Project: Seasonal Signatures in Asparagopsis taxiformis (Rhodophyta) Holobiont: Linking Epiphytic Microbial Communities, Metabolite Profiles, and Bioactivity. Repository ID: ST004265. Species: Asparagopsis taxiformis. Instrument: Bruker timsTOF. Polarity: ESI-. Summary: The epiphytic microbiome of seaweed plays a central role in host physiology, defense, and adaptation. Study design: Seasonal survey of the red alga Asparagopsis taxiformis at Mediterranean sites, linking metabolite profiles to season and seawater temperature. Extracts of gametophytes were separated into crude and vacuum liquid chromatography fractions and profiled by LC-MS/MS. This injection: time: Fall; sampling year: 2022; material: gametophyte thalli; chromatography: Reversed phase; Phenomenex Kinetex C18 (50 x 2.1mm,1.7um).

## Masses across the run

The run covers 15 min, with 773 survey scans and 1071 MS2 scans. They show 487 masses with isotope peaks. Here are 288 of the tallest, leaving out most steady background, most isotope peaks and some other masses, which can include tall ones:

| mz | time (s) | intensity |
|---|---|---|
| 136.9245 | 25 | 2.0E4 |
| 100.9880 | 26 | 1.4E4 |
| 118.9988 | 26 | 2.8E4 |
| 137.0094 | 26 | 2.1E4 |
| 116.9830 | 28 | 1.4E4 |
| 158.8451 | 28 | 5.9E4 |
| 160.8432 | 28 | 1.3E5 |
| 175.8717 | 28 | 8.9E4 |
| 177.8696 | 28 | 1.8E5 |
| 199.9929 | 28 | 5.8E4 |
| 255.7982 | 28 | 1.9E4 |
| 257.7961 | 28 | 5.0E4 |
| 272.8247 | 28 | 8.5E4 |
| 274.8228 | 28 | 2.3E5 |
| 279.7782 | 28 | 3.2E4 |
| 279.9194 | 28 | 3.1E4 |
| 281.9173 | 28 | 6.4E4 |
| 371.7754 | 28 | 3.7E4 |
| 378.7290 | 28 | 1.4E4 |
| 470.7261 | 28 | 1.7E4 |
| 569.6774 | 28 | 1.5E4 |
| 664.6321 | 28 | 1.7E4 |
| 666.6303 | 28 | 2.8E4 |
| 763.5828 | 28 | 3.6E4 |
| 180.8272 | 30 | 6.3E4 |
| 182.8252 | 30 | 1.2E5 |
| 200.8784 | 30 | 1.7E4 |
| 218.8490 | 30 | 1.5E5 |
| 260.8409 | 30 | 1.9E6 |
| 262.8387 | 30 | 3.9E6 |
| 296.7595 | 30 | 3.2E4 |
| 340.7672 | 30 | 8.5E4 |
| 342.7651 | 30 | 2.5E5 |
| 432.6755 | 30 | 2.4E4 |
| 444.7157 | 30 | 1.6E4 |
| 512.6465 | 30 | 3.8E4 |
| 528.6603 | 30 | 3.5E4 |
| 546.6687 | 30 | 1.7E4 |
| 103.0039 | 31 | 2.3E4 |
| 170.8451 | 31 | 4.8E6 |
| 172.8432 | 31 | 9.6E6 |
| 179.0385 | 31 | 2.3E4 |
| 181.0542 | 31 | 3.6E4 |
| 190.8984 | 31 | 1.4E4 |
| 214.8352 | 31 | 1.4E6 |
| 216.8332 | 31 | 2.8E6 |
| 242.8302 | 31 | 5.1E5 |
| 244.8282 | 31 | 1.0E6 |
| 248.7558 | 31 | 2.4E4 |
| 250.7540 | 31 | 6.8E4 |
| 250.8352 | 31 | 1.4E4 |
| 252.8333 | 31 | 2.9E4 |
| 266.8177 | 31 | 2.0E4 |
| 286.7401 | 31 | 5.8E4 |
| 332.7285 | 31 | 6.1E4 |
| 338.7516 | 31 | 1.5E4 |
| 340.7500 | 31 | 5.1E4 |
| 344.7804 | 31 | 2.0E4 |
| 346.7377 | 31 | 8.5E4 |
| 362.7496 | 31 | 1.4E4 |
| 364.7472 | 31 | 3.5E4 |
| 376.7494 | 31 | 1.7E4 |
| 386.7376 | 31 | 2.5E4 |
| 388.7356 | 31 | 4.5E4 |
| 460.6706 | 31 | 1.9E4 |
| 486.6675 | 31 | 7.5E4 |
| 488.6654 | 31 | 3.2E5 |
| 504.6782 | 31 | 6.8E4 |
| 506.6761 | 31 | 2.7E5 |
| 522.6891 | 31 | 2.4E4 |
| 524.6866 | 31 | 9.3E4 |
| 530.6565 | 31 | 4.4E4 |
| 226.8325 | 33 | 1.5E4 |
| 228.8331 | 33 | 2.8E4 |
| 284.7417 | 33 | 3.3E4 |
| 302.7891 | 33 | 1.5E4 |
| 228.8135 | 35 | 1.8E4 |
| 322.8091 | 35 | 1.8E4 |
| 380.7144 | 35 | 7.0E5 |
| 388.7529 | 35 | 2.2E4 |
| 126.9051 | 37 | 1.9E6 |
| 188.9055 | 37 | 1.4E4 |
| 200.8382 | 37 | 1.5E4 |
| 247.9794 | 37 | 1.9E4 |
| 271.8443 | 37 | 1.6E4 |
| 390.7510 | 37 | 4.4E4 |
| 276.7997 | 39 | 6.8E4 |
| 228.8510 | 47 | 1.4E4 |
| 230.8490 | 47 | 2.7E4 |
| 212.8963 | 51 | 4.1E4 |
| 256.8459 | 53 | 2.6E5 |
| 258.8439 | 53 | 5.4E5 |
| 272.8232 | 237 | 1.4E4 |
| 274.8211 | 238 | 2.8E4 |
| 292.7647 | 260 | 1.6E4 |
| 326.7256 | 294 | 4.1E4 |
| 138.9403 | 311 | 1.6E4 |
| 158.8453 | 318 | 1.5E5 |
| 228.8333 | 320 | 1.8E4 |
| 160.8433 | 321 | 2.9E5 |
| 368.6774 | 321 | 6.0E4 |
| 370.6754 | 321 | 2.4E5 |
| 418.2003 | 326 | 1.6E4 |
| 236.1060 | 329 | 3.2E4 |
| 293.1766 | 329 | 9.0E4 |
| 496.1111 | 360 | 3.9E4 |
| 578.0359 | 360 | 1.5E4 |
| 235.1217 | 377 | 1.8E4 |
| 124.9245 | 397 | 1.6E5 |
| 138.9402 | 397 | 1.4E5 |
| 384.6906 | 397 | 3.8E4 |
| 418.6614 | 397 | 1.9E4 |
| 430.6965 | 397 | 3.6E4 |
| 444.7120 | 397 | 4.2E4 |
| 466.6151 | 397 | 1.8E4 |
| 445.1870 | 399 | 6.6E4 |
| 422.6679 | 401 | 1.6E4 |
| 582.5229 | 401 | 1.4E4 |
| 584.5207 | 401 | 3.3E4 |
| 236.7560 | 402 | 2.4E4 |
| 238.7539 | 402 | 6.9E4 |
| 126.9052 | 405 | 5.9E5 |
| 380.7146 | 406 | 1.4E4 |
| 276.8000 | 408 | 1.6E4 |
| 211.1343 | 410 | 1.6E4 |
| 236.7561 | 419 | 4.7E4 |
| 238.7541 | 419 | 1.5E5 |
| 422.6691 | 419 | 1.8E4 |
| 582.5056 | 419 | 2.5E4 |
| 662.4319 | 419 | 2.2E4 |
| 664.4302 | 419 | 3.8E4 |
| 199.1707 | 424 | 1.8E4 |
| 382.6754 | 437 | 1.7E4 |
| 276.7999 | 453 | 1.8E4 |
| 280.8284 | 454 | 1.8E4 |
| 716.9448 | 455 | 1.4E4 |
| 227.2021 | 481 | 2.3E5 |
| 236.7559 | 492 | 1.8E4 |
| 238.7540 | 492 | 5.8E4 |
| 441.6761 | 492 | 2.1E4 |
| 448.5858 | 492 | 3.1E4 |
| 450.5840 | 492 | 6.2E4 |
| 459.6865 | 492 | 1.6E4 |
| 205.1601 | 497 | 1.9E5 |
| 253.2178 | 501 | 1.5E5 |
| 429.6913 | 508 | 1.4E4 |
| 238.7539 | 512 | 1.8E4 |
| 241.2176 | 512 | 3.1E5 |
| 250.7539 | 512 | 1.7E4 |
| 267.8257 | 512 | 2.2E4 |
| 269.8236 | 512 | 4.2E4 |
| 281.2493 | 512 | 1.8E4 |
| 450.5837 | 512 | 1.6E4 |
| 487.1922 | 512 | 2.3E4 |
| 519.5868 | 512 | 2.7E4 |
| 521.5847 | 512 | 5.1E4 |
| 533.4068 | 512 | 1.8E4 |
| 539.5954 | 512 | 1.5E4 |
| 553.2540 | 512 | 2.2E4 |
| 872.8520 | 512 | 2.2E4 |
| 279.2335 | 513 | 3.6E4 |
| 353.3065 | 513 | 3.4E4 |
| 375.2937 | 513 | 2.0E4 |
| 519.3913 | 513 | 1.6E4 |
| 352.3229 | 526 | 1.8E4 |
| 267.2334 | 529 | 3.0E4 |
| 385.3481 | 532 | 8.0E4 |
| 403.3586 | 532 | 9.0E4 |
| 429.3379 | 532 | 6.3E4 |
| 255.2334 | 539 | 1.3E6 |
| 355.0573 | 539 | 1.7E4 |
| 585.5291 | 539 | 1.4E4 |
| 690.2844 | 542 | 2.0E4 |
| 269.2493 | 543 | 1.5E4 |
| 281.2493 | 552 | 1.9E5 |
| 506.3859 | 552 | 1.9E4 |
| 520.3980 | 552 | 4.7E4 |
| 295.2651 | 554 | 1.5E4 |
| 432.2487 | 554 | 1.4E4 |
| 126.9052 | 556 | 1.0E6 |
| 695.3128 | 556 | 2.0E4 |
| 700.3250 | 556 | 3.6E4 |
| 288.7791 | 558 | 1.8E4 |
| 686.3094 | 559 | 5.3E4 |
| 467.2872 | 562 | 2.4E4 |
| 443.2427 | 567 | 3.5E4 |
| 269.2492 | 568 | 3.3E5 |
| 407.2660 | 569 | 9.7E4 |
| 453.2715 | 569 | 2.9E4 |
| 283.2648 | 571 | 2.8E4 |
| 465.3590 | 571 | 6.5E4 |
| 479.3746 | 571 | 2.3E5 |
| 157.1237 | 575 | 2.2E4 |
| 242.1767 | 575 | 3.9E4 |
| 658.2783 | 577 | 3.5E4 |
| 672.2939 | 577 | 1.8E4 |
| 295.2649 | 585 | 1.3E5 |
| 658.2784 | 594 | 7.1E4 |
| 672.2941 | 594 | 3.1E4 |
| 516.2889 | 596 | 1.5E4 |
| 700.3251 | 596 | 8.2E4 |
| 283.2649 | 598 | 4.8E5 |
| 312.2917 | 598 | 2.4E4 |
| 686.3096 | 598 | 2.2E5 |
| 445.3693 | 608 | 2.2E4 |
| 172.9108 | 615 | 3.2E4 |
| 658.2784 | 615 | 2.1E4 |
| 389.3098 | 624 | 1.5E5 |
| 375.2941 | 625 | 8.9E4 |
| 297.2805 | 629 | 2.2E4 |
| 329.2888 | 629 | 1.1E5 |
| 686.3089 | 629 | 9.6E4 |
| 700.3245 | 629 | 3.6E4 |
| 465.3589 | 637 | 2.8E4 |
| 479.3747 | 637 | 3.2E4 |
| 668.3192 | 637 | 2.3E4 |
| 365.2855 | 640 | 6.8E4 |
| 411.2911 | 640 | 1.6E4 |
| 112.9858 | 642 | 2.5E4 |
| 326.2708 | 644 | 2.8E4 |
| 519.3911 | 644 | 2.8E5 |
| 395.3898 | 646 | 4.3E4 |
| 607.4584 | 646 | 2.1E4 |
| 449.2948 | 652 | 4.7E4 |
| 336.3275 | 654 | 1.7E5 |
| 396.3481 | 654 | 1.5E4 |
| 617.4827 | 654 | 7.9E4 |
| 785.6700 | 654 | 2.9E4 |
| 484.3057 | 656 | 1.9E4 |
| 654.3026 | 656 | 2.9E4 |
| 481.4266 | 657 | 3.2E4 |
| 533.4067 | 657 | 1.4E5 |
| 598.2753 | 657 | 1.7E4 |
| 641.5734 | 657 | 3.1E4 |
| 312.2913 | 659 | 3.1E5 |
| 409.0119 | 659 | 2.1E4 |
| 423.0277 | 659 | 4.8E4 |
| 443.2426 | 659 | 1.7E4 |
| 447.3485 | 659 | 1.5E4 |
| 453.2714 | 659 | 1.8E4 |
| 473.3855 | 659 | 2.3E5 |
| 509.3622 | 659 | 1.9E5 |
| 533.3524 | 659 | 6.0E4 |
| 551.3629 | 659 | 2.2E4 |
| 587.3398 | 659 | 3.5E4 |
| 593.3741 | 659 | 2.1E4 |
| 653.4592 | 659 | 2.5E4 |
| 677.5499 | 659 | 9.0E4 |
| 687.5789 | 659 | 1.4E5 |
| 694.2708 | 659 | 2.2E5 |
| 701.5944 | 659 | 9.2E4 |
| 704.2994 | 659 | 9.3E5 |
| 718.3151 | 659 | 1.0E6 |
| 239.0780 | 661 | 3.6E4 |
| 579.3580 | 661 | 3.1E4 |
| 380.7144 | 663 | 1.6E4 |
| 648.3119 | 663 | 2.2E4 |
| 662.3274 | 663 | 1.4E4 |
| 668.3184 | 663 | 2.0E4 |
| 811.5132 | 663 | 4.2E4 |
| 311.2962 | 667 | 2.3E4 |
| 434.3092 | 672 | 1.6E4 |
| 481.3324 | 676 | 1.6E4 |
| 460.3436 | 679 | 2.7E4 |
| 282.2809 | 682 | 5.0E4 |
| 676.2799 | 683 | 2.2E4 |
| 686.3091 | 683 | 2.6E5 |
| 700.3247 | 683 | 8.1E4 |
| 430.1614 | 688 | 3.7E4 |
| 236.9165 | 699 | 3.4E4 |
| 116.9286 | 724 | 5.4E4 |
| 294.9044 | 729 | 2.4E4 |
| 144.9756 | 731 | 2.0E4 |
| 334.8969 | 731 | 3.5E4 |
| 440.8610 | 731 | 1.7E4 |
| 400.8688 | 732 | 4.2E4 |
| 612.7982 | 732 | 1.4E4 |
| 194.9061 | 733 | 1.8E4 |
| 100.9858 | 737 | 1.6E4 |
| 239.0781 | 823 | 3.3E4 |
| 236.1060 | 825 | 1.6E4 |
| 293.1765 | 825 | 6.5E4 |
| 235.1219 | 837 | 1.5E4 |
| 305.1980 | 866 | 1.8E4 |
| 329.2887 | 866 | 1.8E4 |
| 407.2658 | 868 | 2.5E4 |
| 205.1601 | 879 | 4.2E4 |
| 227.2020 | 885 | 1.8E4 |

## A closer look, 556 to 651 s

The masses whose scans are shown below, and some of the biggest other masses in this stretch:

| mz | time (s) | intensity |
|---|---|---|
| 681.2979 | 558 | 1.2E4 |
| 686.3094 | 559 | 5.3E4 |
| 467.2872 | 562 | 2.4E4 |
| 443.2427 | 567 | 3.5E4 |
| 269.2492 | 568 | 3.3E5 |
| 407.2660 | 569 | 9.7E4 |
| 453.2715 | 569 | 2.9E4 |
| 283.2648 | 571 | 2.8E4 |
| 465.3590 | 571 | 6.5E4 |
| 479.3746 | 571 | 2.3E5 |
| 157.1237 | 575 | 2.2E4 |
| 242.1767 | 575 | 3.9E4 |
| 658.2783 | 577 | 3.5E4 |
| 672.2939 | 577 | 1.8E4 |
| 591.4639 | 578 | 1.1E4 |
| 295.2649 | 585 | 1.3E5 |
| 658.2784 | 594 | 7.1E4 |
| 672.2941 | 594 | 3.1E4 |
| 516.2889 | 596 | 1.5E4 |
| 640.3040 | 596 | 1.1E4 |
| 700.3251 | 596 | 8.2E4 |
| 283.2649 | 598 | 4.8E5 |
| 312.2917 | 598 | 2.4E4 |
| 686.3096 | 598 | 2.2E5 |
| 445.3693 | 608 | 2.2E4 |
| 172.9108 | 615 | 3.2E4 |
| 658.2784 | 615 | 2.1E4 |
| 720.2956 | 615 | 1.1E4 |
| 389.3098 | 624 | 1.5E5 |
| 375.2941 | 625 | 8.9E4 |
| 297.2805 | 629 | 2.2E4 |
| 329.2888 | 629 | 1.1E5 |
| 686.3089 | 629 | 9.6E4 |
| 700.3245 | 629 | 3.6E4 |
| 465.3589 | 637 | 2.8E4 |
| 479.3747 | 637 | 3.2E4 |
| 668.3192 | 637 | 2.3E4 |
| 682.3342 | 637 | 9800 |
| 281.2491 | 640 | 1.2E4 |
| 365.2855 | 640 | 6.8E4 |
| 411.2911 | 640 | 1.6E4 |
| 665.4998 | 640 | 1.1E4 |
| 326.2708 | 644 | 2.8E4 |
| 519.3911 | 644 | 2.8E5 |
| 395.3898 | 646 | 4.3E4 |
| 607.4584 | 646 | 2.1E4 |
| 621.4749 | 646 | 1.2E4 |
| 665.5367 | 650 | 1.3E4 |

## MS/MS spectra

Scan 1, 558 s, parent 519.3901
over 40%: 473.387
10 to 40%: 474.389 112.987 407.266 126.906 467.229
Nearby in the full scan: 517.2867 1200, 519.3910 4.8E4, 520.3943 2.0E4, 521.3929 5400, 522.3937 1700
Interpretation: Composition C28H55O8-; not identified further. A better scan would help confirm this.
Peak formulas, by exact mass: 473.387 = C27H53O6- loss of CH2O2 | 407.266 = C20H39O8- | 112.987 = C4HO4-

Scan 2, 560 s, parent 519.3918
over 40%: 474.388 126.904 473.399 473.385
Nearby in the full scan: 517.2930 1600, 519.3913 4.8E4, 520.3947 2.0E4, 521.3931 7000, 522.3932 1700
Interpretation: Ion formula probably C28H55O8-.

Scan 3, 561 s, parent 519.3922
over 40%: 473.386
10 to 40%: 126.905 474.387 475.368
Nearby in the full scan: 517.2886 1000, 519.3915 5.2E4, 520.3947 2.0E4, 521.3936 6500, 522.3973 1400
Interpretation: Ion formula probably C28H55O8-. A better scan would help confirm this.
Peak formulas, by exact mass: 473.386 = C27H53O6- loss of CH2O2

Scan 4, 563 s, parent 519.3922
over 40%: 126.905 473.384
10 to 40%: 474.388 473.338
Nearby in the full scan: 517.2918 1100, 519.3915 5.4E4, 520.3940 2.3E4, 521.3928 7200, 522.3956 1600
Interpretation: Ion formula probably C28H55O8-.

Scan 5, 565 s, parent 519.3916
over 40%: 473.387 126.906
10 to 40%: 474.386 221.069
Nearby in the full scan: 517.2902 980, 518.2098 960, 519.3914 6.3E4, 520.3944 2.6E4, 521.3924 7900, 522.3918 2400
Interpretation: Ion formula probably C28H55O8-.

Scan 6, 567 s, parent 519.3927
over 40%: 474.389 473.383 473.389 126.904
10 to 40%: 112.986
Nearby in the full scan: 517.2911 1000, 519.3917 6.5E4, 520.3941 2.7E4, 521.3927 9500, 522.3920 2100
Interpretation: Composition C28H55O8-; not identified further. A better scan would help confirm this.

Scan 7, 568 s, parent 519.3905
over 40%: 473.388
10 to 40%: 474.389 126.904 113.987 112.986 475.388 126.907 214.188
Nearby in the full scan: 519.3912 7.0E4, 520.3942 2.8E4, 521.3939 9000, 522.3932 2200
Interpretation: Ion formula probably C28H55O8-. A better scan would help confirm this.

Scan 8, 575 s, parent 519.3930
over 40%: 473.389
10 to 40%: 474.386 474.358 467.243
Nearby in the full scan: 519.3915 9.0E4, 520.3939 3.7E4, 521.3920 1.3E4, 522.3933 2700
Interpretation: Ion formula probably C28H55O8-. A better scan would help confirm this.

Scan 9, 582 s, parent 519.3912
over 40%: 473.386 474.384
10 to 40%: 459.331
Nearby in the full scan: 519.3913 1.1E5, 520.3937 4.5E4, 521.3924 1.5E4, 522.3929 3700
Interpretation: Composition C28H55O8-; not identified further. A better scan would help confirm this.
Peak formulas, by exact mass: 473.386 = C27H53O6- loss of CH2O2 | 459.331 = C25H47O7- loss of C3H8O

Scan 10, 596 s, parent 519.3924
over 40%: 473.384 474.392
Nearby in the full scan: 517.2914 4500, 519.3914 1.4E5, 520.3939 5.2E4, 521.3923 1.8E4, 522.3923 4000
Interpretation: Ion formula probably C28H55O8-.
Peak formulas, by exact mass: 473.384 = C27H53O6- loss of CH2O2

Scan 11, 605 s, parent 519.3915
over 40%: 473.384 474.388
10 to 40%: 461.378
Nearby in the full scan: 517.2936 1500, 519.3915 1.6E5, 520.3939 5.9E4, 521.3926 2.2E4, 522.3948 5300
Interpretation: Ion formula probably C28H55O8-.
Peak formulas, by exact mass: 473.384 = C27H53O6- loss of CH2O2

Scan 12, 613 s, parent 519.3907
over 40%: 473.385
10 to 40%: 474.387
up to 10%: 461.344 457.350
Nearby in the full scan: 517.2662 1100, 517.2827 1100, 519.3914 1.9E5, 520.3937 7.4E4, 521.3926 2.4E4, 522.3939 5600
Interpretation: Composition C28H55O8-; not identified further. A better scan would help confirm this.
Peak formulas, by exact mass: 473.385 = C27H53O6- loss of CH2O2

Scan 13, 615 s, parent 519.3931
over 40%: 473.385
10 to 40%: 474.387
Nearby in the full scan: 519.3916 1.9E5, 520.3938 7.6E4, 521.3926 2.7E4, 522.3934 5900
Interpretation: Ion formula probably C28H55O8-.
Peak formulas, by exact mass: 473.385 = C27H53O6- loss of CH2O2

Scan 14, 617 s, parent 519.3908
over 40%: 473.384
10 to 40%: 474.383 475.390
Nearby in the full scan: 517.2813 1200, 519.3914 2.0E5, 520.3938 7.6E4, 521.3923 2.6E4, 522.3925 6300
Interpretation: Ion formula probably C28H55O8-.
Peak formulas, by exact mass: 473.384 = C27H53O6- loss of CH2O2

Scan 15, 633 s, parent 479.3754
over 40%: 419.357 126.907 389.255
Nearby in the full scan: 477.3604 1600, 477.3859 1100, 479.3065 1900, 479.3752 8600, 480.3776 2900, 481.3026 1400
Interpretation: Composition C29H51O5-; not identified further. A better scan would help confirm this.

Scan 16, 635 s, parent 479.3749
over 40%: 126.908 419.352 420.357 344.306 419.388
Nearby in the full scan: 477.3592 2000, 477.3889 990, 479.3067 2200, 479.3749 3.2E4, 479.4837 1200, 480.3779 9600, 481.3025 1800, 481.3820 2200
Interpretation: Composition C29H51O5-; not identified further. A better scan would help confirm this.

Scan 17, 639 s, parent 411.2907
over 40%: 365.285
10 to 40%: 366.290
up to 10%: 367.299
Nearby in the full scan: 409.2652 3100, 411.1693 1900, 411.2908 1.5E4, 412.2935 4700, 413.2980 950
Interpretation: Composition C27H39O3-; not identified further. A better scan would help confirm this.
Peak formulas, by exact mass: 365.285 = C26H37O- loss of CH2O2

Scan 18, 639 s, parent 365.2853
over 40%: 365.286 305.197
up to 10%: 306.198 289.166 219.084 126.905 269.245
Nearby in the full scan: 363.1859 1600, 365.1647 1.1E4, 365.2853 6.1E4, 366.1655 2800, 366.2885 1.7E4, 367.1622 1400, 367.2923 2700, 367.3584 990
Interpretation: Ion formula probably C26H37O-. Another ion of the same compound would help confirm this.

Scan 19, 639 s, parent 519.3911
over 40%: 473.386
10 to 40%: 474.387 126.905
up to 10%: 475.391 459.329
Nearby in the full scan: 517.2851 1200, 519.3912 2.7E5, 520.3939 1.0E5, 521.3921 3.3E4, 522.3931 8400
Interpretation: Ion formula probably C28H55O8-. A better scan would help confirm this.
Peak formulas, by exact mass: 473.386 = C27H53O6- loss of CH2O2

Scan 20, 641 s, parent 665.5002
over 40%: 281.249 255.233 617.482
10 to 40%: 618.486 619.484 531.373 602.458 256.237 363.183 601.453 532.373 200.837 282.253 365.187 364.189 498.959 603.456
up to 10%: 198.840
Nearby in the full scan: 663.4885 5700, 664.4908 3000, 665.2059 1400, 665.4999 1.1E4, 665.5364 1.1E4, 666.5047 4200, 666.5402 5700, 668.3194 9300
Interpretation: Ion formula probably C39H69O8-. The spectrum may be mixed.
Peak formulas, by exact mass: 618.486 = C38H66O6-• | 602.458 = C37H62O6-• | 364.189 = C20H28O6-• | 363.183 = C20H27O6- | 281.249 = C18H33O2- | 255.233 = C16H31O2-

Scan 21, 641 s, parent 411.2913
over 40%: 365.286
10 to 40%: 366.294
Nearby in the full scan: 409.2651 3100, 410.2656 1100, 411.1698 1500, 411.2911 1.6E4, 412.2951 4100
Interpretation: Composition C27H39O3-; not identified further. A better scan would help confirm this.
Peak formulas, by exact mass: 366.294 = C26H38O-• | 365.286 = C26H37O- loss of CH2O2

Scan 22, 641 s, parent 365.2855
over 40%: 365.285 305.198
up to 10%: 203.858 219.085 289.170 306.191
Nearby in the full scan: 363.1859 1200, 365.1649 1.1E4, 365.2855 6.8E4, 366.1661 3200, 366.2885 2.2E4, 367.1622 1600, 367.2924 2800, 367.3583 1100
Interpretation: Ion formula probably C26H37O-. Another ion of the same compound would help confirm this.

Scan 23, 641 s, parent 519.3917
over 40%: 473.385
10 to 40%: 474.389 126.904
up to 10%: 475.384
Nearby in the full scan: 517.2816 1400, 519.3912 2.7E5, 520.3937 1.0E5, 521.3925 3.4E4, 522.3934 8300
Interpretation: Ion formula probably C28H55O8-. A better scan would help confirm this.
Peak formulas, by exact mass: 473.385 = C27H53O6- loss of CH2O2

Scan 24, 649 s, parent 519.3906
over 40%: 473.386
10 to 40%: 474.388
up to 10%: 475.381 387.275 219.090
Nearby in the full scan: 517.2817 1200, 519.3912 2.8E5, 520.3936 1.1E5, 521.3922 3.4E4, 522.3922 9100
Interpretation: Ion formula probably C28H55O8-. A better scan would help confirm this.
Peak formulas, by exact mass: 473.386 = C27H53O6- loss of CH2O2 | 387.275 = C21H39O6-

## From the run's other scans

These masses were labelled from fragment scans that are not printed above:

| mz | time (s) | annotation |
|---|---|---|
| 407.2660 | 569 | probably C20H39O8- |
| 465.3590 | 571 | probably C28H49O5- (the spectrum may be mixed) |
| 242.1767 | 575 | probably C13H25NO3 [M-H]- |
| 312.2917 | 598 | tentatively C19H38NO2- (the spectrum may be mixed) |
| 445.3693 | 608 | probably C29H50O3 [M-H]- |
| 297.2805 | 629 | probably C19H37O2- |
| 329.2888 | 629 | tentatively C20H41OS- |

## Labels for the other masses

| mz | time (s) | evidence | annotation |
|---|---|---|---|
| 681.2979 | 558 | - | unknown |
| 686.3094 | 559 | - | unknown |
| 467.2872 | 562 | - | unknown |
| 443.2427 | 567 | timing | probably [M+Cl]- of the molecule that gives 407.2660 (C20H40O8) |
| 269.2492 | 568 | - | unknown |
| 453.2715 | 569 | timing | probably [M+HCOO]- of the molecule that gives 407.2660 (C20H40O8) |
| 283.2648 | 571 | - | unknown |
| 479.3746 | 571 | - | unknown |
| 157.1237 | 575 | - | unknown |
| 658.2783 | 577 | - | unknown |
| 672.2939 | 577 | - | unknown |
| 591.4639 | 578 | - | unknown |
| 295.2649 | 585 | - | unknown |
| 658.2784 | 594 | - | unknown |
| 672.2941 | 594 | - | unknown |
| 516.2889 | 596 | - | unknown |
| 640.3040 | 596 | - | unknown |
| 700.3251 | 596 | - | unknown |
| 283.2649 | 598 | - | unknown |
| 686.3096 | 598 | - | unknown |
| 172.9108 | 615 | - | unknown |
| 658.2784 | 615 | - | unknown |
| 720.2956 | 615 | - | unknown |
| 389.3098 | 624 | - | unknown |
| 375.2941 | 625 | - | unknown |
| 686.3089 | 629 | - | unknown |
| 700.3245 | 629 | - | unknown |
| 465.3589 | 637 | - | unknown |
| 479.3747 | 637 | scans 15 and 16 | probably C29H51O5- |
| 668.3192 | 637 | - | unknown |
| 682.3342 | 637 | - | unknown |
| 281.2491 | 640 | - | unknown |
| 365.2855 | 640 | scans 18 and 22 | tentatively C26H37O- |
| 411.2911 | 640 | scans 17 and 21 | probably C27H39O3- |
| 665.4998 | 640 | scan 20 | tentatively C39H69O8- (the spectrum may be mixed) |
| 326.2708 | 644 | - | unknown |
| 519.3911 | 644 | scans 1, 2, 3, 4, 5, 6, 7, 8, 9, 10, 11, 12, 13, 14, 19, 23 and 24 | probably C28H55O8- |
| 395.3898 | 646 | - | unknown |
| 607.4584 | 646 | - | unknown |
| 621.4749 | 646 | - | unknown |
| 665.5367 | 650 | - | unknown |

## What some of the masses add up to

- At 569 s, 3 masses probably come from one molecule, C20H40O8: 407.2660 [M-H]-, 453.2715 [M+HCOO]- and 443.2427 [M+Cl]-.